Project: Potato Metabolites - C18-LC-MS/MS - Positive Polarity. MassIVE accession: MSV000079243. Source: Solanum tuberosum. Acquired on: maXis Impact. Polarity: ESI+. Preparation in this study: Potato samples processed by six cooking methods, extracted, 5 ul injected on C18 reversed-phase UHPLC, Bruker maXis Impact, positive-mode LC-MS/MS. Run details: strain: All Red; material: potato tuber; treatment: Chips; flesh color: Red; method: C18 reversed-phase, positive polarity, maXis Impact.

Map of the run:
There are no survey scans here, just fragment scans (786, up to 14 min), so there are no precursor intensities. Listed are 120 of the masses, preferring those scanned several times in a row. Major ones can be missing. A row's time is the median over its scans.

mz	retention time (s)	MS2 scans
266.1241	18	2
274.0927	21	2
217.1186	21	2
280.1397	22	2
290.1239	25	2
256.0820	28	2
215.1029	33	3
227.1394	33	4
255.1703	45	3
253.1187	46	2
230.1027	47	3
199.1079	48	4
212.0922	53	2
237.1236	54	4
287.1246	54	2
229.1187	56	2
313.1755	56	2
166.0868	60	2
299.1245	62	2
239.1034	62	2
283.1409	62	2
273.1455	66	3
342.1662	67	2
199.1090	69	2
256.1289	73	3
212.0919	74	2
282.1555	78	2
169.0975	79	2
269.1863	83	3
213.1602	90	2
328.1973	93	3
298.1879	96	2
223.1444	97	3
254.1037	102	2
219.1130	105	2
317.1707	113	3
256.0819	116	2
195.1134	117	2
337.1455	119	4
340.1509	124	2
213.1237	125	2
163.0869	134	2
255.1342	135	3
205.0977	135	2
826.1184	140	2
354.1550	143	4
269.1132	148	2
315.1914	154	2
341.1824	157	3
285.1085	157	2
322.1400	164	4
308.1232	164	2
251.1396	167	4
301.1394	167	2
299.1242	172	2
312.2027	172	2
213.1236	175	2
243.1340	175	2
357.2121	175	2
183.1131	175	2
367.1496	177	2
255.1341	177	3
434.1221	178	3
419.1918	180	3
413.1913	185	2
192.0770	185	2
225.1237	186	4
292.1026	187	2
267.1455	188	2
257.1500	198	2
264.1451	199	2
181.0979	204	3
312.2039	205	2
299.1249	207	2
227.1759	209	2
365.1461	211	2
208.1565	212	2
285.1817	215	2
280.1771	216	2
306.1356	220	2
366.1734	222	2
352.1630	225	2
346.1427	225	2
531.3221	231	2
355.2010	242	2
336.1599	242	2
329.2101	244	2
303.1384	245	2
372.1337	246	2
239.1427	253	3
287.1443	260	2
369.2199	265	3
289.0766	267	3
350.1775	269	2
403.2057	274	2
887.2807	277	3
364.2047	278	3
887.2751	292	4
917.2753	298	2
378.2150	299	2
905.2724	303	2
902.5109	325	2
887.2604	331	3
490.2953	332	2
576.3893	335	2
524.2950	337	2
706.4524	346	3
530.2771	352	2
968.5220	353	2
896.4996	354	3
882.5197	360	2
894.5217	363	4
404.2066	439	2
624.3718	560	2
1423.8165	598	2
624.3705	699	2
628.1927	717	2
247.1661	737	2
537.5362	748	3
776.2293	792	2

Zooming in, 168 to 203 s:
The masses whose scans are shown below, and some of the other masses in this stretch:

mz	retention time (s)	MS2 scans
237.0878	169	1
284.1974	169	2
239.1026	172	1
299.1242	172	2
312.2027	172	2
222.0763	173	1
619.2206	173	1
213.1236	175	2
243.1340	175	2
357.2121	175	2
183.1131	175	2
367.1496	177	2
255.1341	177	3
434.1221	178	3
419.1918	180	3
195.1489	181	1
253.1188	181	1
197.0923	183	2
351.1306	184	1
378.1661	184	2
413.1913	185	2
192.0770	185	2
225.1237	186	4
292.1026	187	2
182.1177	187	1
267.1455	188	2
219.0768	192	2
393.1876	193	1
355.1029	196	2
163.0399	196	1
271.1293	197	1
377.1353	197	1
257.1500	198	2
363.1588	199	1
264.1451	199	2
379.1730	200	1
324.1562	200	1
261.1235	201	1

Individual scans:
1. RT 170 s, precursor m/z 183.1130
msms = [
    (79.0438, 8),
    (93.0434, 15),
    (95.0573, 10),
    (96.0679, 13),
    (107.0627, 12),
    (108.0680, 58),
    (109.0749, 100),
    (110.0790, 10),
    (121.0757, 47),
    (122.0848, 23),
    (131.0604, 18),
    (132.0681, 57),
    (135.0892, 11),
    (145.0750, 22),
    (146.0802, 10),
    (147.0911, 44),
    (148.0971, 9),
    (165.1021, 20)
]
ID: C9H15N2O2+; most likely C9H14N2O2 as [M+H]+. No structure assigned. Likely class: Diazines.
Annotated peaks: 108.0680 C6H8N2+• | 109.0749 C6H9N2+ | 121.0757 C7H9N2+ | 122.0848 C7H10N2+• | 131.0604 C8H7N2+ | 132.0681 C8H8N2+• | 147.0911 C9H11N2+ | 165.1021 C9H13N2O+

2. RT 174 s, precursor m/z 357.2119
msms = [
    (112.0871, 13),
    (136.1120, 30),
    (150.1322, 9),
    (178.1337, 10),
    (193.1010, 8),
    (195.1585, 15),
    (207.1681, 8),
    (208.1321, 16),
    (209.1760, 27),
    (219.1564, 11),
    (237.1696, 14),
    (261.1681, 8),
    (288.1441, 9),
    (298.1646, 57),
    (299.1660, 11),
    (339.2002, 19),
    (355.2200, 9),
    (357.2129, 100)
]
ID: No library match. Tentative formulas, best first: C16H29N4O5+ 0.29. Losses from the precursor: H2O to 339.2002, C6H10O5 to 195.1585. Low-mass fragments fit 136.1120 C9H14N+.

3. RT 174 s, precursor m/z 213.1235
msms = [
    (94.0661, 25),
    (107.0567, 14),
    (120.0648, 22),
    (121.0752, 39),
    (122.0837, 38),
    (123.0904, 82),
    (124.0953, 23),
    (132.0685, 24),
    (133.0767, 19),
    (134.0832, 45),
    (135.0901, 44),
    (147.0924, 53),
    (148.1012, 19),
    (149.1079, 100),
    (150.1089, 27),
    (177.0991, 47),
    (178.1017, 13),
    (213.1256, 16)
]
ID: C10H17N2O3+; most likely C10H16N2O3 as [M+H]+. No structure assigned. Likely class: Diazines.
Possible structures for C10H16N2O3 [M+H]+ (probability): 4-(5,6-dimethylpyrazin-2-yl)butane-1,2,3-triol, Cc1ncc(CC(O)C(O)CO)nc1C, p=0.11 | Cc1cnc(C)c(CC(O)C(O)CO)n1 (in silico), p=0.06 | Cc1cnc(CC(O)C(O)CO)c(C)n1 (in silico), p=0.03 | something else, p=0.80
Annotated peaks: 94.0661 C6H8N+ | 120.0648 C4H10NO3+ | 121.0752 C7H9N2+ | 122.0837 C7H10N2+• | 123.0904 C7H11N2+ | 132.0685 C8H8N2+• | 133.0767 C8H9N2+ | 134.0832 C8H10N2+• | 147.0924 C9H11N2+ | 149.1079 C9H13N2+ | 213.1256 C10H17N2O3+ precursor

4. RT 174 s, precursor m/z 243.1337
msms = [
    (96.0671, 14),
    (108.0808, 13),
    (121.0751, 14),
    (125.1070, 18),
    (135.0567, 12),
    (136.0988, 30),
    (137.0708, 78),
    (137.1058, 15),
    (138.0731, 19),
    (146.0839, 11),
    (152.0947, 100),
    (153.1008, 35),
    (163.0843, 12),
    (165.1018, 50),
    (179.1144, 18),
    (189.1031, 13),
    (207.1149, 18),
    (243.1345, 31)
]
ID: C11H19N2O4+; most likely C11H18N2O4 as [M+H]+. No structure assigned. Likely class: Diazines.
Annotated peaks: 108.0808 C7H10N+ | 121.0751 C7H9N2+ | 125.1070 C7H13N2+ | 136.0988 C8H12N2+• | 137.0708 C7H9N2O+ | 146.0839 C9H10N2+• | 152.0947 C8H12N2O+• | 165.1018 C9H13N2O+ | 189.1031 C11H13N2O+ | 243.1345 C11H19N2O4+ precursor

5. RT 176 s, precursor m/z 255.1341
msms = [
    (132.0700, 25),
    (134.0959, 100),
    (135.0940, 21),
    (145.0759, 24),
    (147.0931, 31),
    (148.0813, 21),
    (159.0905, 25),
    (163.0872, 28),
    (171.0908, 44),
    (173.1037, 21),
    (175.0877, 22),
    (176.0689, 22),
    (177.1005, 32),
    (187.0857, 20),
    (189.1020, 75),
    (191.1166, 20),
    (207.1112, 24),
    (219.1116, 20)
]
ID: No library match. Tentative formulas, best first: C12H19N2O4+ 0.87. The first would be C12H18N2O4 as [M+H]+. Under C12H19N2O4+: peaks explained: 219.1116 C12H15N2O2+, 207.1112 C11H15N2O2+, 191.1166 C11H15N2O+, 189.1020 C11H13N2O+, 187.0857 C11H11N2O+, 175.0877 C10H11N2O+, 171.0908 C11H11N2+, 163.0872 C9H11N2O+, 159.0905 C10H11N2+, 145.0759 C9H9N2+, 134.0959 C9H12N+. Losses from the precursor: 2 H2O to 219.1116, CH2O2 + H2O to 191.1166.

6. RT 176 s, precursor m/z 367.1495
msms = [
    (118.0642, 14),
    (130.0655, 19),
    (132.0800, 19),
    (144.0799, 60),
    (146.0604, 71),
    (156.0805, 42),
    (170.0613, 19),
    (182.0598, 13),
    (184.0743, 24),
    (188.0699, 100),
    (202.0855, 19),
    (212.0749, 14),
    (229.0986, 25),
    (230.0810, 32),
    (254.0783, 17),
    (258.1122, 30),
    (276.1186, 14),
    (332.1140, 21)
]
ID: [M+H]+ of C17H22N2O7. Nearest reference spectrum 1-beta-D-Glucopyranosyl-L-tryptophan, OCC1OC(n2cc(CC(N)C(=O)O)c3ccccc32)C(O)C(O)C1O; the fit is partial, so an isomer is as likely.
Annotated peaks: 118.0642 C8H8N+ | 130.0655 C9H8N+ | 132.0800 C9H10N+ | 144.0799 C10H10N+ | 146.0604 C9H8NO+ | 156.0805 C11H10N+ | 182.0598 C12H8NO+ | 188.0699 C11H10NO2+ | 202.0855 C12H12NO2+ | 212.0749 C6H14NO7+ | 229.0986 C13H13N2O2+ | 230.0810 C13H12NO3+ | 258.1122 C15H16NO3+ | 332.1140 C17H18NO6+

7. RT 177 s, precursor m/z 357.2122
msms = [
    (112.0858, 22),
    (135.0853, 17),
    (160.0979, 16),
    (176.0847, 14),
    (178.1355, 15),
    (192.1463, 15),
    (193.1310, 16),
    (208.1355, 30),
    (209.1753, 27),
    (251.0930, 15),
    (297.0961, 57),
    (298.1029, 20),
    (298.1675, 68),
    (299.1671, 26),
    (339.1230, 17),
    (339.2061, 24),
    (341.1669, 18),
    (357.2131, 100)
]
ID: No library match. Formula: undetermined.

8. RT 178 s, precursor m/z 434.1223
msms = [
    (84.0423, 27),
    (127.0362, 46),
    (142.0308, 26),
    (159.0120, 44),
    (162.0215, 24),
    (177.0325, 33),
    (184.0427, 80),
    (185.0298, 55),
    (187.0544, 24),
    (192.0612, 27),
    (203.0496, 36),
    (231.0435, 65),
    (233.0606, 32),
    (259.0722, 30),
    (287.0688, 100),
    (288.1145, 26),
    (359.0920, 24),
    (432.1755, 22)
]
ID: C16H24N3O9S+; most likely C16H23N3O9S as [M+H]+. No structure assigned. Likely class: Carboxylic acids and derivatives.
Annotated peaks: 142.0308 C6H8NOS+ | 159.0120 C6H7O3S+ | 162.0215 C5H8NO3S+ | 184.0427 C8H10NO2S+ | 185.0298 C4H9O8+ | 192.0612 C5H10N3O5+ | 231.0435 C8H11N2O4S+ | 259.0722 C13H11N2O4+ | 287.0688 C11H15N2O5S+ | 288.1145 C15H18N3OS+ | 359.0920 C14H19N2O7S+

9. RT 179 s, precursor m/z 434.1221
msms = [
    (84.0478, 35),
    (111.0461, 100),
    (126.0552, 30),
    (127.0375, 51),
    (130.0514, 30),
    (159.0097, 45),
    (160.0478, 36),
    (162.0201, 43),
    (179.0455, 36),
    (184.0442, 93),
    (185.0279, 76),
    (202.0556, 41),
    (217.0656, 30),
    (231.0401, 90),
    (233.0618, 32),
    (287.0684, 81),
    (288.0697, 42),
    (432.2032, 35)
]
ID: C16H24N3O9S+; most likely C16H23N3O9S as [M+H]+. No structure assigned. This scan alone may not settle the call.
Annotated peaks: 126.0552 C6H8NO2+ | 127.0375 C4H5N3O2+• | 130.0514 C8H6N2+• | 179.0455 C8H7N2O3+ | 184.0442 C4H10NO7+ | 202.0556 C4H12NO8+ | 231.0401 C11H7N2O4+ | 287.0684 C11H15N2O5S+

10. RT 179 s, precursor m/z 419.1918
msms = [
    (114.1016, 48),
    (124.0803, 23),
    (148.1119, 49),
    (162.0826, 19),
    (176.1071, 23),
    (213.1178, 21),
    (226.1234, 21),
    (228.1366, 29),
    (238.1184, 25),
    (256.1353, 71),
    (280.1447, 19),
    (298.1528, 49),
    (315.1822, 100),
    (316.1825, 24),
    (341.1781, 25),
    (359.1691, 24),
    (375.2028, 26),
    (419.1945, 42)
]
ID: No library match. Formula: undetermined. Losses from the precursor: CO2 to 375.2028, C2H4O2 to 359.1691. Low-mass fragments fit 148.1119 C10H14N+, 114.1016 C5H12N3+.

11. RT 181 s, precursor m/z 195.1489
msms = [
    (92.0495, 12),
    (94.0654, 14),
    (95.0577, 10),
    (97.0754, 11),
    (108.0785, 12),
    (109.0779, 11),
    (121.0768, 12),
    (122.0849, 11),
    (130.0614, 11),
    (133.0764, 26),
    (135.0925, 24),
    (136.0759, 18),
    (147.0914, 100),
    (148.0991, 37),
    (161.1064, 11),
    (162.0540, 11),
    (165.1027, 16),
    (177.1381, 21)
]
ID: Ion formula probably C11H19N2O+.
Annotated peaks: 92.0495 C6H6N+ | 94.0654 C6H8N+ | 97.0754 C5H9N2+ | 121.0768 C7H9N2+ | 122.0849 C7H10N2+• | 133.0764 C8H9N2+ | 135.0925 C8H11N2+ | 136.0759 C8H10NO+ | 147.0914 C9H11N2+ | 148.0991 C9H12N2+• | 161.1064 C10H13N2+ | 165.1027 C9H13N2O+ | 177.1381 C11H17N2+

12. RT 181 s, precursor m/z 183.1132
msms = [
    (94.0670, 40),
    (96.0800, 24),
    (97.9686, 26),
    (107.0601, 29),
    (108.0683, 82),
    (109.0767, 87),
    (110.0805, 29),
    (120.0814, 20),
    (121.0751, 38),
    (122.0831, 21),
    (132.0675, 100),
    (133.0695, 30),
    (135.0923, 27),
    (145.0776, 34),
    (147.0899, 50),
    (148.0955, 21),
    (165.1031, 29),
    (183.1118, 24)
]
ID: C9H15N2O2+; most likely C9H14N2O2 as [M+H]+. No structure assigned.

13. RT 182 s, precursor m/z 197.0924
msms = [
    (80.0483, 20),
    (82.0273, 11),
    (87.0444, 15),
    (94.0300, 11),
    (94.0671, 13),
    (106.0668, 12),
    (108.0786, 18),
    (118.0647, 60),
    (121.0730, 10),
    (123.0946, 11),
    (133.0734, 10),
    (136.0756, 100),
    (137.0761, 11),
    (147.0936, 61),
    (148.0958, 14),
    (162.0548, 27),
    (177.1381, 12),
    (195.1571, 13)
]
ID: C9H13N2O3+; most likely C9H12N2O3 as [M+H]+. No structure assigned. This scan alone may not settle the call.
Annotated peaks: 80.0483 C5H6N+ | 87.0444 C4H7O2+ | 118.0647 C8H8N+ | 136.0756 C8H10NO+ | 162.0548 C9H8NO2+

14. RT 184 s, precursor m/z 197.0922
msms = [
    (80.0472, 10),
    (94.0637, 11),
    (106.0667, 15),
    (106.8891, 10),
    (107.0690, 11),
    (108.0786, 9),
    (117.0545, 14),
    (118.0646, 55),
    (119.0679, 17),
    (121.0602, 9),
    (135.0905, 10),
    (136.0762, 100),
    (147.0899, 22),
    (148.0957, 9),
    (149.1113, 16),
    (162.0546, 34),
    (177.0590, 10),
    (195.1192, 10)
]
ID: The ion is C9H13N2O3+.
Annotated peaks: 117.0545 C5H9O3+ | 118.0646 C8H8N+ | 121.0602 C3H9N2O3+ | 135.0905 C8H11N2+ | 136.0762 C8H10NO+ | 162.0546 C9H8NO2+

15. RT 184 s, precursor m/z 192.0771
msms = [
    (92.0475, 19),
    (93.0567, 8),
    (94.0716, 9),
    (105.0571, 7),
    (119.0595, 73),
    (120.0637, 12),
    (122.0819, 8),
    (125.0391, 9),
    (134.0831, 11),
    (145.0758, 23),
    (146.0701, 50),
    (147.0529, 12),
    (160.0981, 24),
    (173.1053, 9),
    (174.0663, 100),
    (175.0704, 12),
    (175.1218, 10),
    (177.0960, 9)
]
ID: C9H10N3O2+; most likely C9H9N3O2 as [M+H]+. No structure assigned.
Annotated peaks: 119.0595 C7H7N2+ | 134.0831 C8H10N2+• | 146.0701 C8H8N3+ | 174.0663 C9H8N3O+

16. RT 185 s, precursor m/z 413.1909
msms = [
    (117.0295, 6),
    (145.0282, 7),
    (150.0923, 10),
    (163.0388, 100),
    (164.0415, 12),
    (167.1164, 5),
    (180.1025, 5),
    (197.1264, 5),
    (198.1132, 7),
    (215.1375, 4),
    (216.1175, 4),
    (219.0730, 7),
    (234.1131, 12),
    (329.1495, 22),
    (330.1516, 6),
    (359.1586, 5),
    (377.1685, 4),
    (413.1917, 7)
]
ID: C19H29N2O8+; most likely C19H28N2O8 as [M+H]+. No structure assigned. Likely class: Cinnamic acids and derivatives.
Possible structures for C19H28N2O8 [M+H]+ (probability): O=C(C=Cc1ccc(O)c(O)c1)NCCCCNCC(=O)C(O)C(O)C(O)CO (in silico), p=0.18 | something else, p=0.82
Annotated peaks: 117.0295 C3H5N2O3+ | 145.0282 C9H5O2+ | 150.0923 C9H12NO+ | 163.0388 C9H7O3+ | 180.1025 C10H14NO2+ | 198.1132 C10H16NO3+ | 215.1375 C10H19N2O3+ | 234.1131 C13H16NO3+ | 329.1495 C18H21N2O4+ | 359.1586 C19H23N2O5+ | 377.1685 C19H25N2O6+ | 413.1917 C19H29N2O8+ precursor

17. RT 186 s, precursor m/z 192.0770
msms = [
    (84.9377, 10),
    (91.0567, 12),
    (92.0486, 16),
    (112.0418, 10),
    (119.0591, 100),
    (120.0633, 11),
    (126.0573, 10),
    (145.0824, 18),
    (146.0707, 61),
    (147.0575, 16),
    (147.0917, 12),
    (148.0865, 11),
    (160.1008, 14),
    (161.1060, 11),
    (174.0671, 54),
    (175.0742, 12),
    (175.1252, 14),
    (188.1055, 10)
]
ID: C9H10N3O2+; most likely C9H9N3O2 as [M+H]+. No structure assigned.
Annotated peaks: 92.0486 C6H6N+ | 119.0591 C7H7N2+ | 146.0707 C8H8N3+ | 148.0865 C8H10N3+ | 174.0671 C9H8N3O+ | 175.0742 C9H9N3O+•

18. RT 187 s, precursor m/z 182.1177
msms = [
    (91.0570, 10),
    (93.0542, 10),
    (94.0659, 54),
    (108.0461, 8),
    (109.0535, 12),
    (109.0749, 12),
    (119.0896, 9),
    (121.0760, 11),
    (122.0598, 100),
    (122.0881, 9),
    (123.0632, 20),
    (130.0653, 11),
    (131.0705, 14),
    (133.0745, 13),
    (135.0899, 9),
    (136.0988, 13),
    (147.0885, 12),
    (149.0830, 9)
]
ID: C10H16NO2+; most likely C10H15NO2 as [M+H]+. No structure assigned.
Annotated peaks: 94.0659 C6H8N+ | 122.0598 C7H8NO+ | 130.0653 C9H8N+

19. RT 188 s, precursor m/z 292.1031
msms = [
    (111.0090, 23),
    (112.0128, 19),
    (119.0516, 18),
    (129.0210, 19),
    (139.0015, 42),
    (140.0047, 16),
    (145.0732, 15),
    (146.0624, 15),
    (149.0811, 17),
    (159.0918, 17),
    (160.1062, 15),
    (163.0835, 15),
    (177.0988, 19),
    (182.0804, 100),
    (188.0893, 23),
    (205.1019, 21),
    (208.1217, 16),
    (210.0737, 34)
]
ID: Ion formula probably C11H18NO8+. This scan alone may not settle the call.

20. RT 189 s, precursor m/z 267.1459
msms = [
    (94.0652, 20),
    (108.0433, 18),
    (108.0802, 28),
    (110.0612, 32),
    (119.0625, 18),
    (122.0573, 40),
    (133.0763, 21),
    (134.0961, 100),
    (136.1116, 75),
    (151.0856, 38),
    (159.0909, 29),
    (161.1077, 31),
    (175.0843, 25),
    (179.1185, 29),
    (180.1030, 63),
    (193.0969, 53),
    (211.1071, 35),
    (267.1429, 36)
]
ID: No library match. Formula: undetermined. Low-mass fragments fit 136.1116 C9H14N+, 134.0961 C9H12N+, 108.0802 C7H10N+, 94.0652 C6H8N+.

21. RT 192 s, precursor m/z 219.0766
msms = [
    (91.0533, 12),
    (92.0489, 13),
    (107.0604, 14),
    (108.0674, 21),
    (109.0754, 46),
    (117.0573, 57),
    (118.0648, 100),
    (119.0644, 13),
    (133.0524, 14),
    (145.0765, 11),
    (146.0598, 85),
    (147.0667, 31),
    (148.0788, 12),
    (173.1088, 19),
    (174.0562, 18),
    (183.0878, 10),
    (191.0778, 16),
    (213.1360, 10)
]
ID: C11H11N2O3+; most likely C11H10N2O3 as [M+H]+. No structure assigned.
Annotated peaks: 91.0533 C7H7+ | 92.0489 C6H6N+ | 107.0604 C6H7N2+ | 108.0674 C6H8N2+• | 117.0573 C8H7N+• | 118.0648 C8H8N+ | 133.0524 C8H7NO+• | 145.0765 C9H9N2+ | 146.0598 C9H8NO+ | 147.0667 C9H9NO+• | 174.0562 C10H8NO2+

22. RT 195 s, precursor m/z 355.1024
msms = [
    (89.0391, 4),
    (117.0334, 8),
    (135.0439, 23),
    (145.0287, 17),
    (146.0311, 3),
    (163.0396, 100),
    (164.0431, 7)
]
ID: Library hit: Chlorogenic Acid; C16H18O9; [M+H]+; O=C(C=Cc1ccc(O)c(O)c1)OC1CC(O)(C(=O)O)CC(O)C1O. Ambiguous: Cryptochlorogenic acid (O=C(C=Cc1ccc(O)c(O)c1)OC1C(O)CC(O)(C(=O)O)CC1O) fits too. Compound class: Organooxygen compounds.
Annotated peaks: 89.0391 C7H5+ | 117.0334 C8H5O+ | 135.0439 C8H7O2+ | 145.0287 C9H5O2+ | 163.0396 C9H7O3+

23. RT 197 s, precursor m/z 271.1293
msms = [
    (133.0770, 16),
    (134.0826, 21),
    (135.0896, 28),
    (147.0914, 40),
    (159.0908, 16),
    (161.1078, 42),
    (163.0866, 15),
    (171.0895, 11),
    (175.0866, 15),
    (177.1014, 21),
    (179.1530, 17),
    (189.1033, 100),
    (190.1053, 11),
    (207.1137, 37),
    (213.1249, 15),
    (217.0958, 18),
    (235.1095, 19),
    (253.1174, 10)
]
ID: C12H19N2O5+; most likely C12H18N2O5 as [M+H]+. No structure assigned.
Annotated peaks: 133.0770 C8H9N2+ | 134.0826 C8H10N2+• | 147.0914 C9H11N2+ | 159.0908 C10H11N2+ | 161.1078 C10H13N2+ | 163.0866 C9H11N2O+ | 175.0866 C10H11N2O+ | 177.1014 C10H13N2O+ | 189.1033 C11H13N2O+ | 207.1137 C11H15N2O2+ | 217.0958 C12H13N2O2+ | 253.1174 C12H17N2O4+

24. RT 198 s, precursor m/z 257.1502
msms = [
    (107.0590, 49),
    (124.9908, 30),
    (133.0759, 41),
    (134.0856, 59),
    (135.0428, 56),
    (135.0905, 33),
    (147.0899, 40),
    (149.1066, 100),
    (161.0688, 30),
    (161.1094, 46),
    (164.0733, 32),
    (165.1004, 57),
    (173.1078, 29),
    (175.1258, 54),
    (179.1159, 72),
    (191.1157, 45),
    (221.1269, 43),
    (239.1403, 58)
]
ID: Ion formula probably C12H21N2O4+.
Annotated peaks: 133.0759 C8H9N2+ | 135.0428 C8H7O2+ | 135.0905 C8H11N2+ | 149.1066 C9H13N2+ | 173.1078 C11H13N2+ | 221.1269 C12H17N2O2+ | 239.1403 C12H19N2O3+

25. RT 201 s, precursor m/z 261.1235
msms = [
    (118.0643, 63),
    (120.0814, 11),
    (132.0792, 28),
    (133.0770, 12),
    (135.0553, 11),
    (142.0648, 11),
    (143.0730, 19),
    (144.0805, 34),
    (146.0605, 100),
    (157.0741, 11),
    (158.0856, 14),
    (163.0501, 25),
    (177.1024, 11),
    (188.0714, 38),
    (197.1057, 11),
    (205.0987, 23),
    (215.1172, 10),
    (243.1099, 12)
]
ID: The ion is C14H17N2O3+.
Annotated peaks: 118.0643 C8H8N+ | 120.0814 C8H10N+ | 133.0770 C8H9N2+ | 135.0553 C7H7N2O+ | 142.0648 C10H8N+ | 143.0730 C10H9N+• | 144.0805 C10H10N+ | 146.0605 C9H8NO+ | 163.0501 C8H7N2O2+ | 177.1024 C10H13N2O+ | 188.0714 C11H10NO2+ | 197.1057 C13H13N2+ | 215.1172 C13H15N2O+

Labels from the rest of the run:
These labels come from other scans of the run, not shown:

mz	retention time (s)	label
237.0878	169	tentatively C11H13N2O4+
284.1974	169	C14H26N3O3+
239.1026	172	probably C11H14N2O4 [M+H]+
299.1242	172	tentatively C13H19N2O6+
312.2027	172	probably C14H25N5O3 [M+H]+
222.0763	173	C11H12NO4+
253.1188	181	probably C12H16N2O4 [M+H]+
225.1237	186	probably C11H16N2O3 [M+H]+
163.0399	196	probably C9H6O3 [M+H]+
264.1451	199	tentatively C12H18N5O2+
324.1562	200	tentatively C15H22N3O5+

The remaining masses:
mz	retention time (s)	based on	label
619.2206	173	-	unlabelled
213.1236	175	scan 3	probably C10H16N2O3 [M+H]+
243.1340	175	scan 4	probably C11H18N2O4 [M+H]+
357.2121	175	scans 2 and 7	unlabelled
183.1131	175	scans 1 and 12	probably C9H14N2O2 [M+H]+
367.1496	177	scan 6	tentatively 1-beta-D-Glucopyranosyl-L-tryptophan or an isomer, C17H22N2O7 [M+H]+
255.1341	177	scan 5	unlabelled
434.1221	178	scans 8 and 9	probably C16H23N3O9S [M+H]+
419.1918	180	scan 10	unlabelled
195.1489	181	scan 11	tentatively C11H19N2O+
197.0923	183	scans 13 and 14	probably C9H12N2O3 [M+H]+
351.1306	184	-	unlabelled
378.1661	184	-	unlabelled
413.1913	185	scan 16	probably C19H28N2O8 [M+H]+
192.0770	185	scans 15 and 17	probably C9H9N3O2 [M+H]+
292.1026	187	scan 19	tentatively C11H18NO8+
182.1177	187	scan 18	probably C10H15NO2 [M+H]+
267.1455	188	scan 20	unlabelled
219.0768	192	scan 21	probably C11H10N2O3 [M+H]+
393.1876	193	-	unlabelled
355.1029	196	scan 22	putatively Chlorogenic Acid or an isomer, C16H18O9 [M+H]+
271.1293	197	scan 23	probably C12H18N2O5 [M+H]+
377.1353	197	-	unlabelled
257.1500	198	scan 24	tentatively C12H21N2O4+
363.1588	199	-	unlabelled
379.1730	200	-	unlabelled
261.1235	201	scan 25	C14H17N2O3+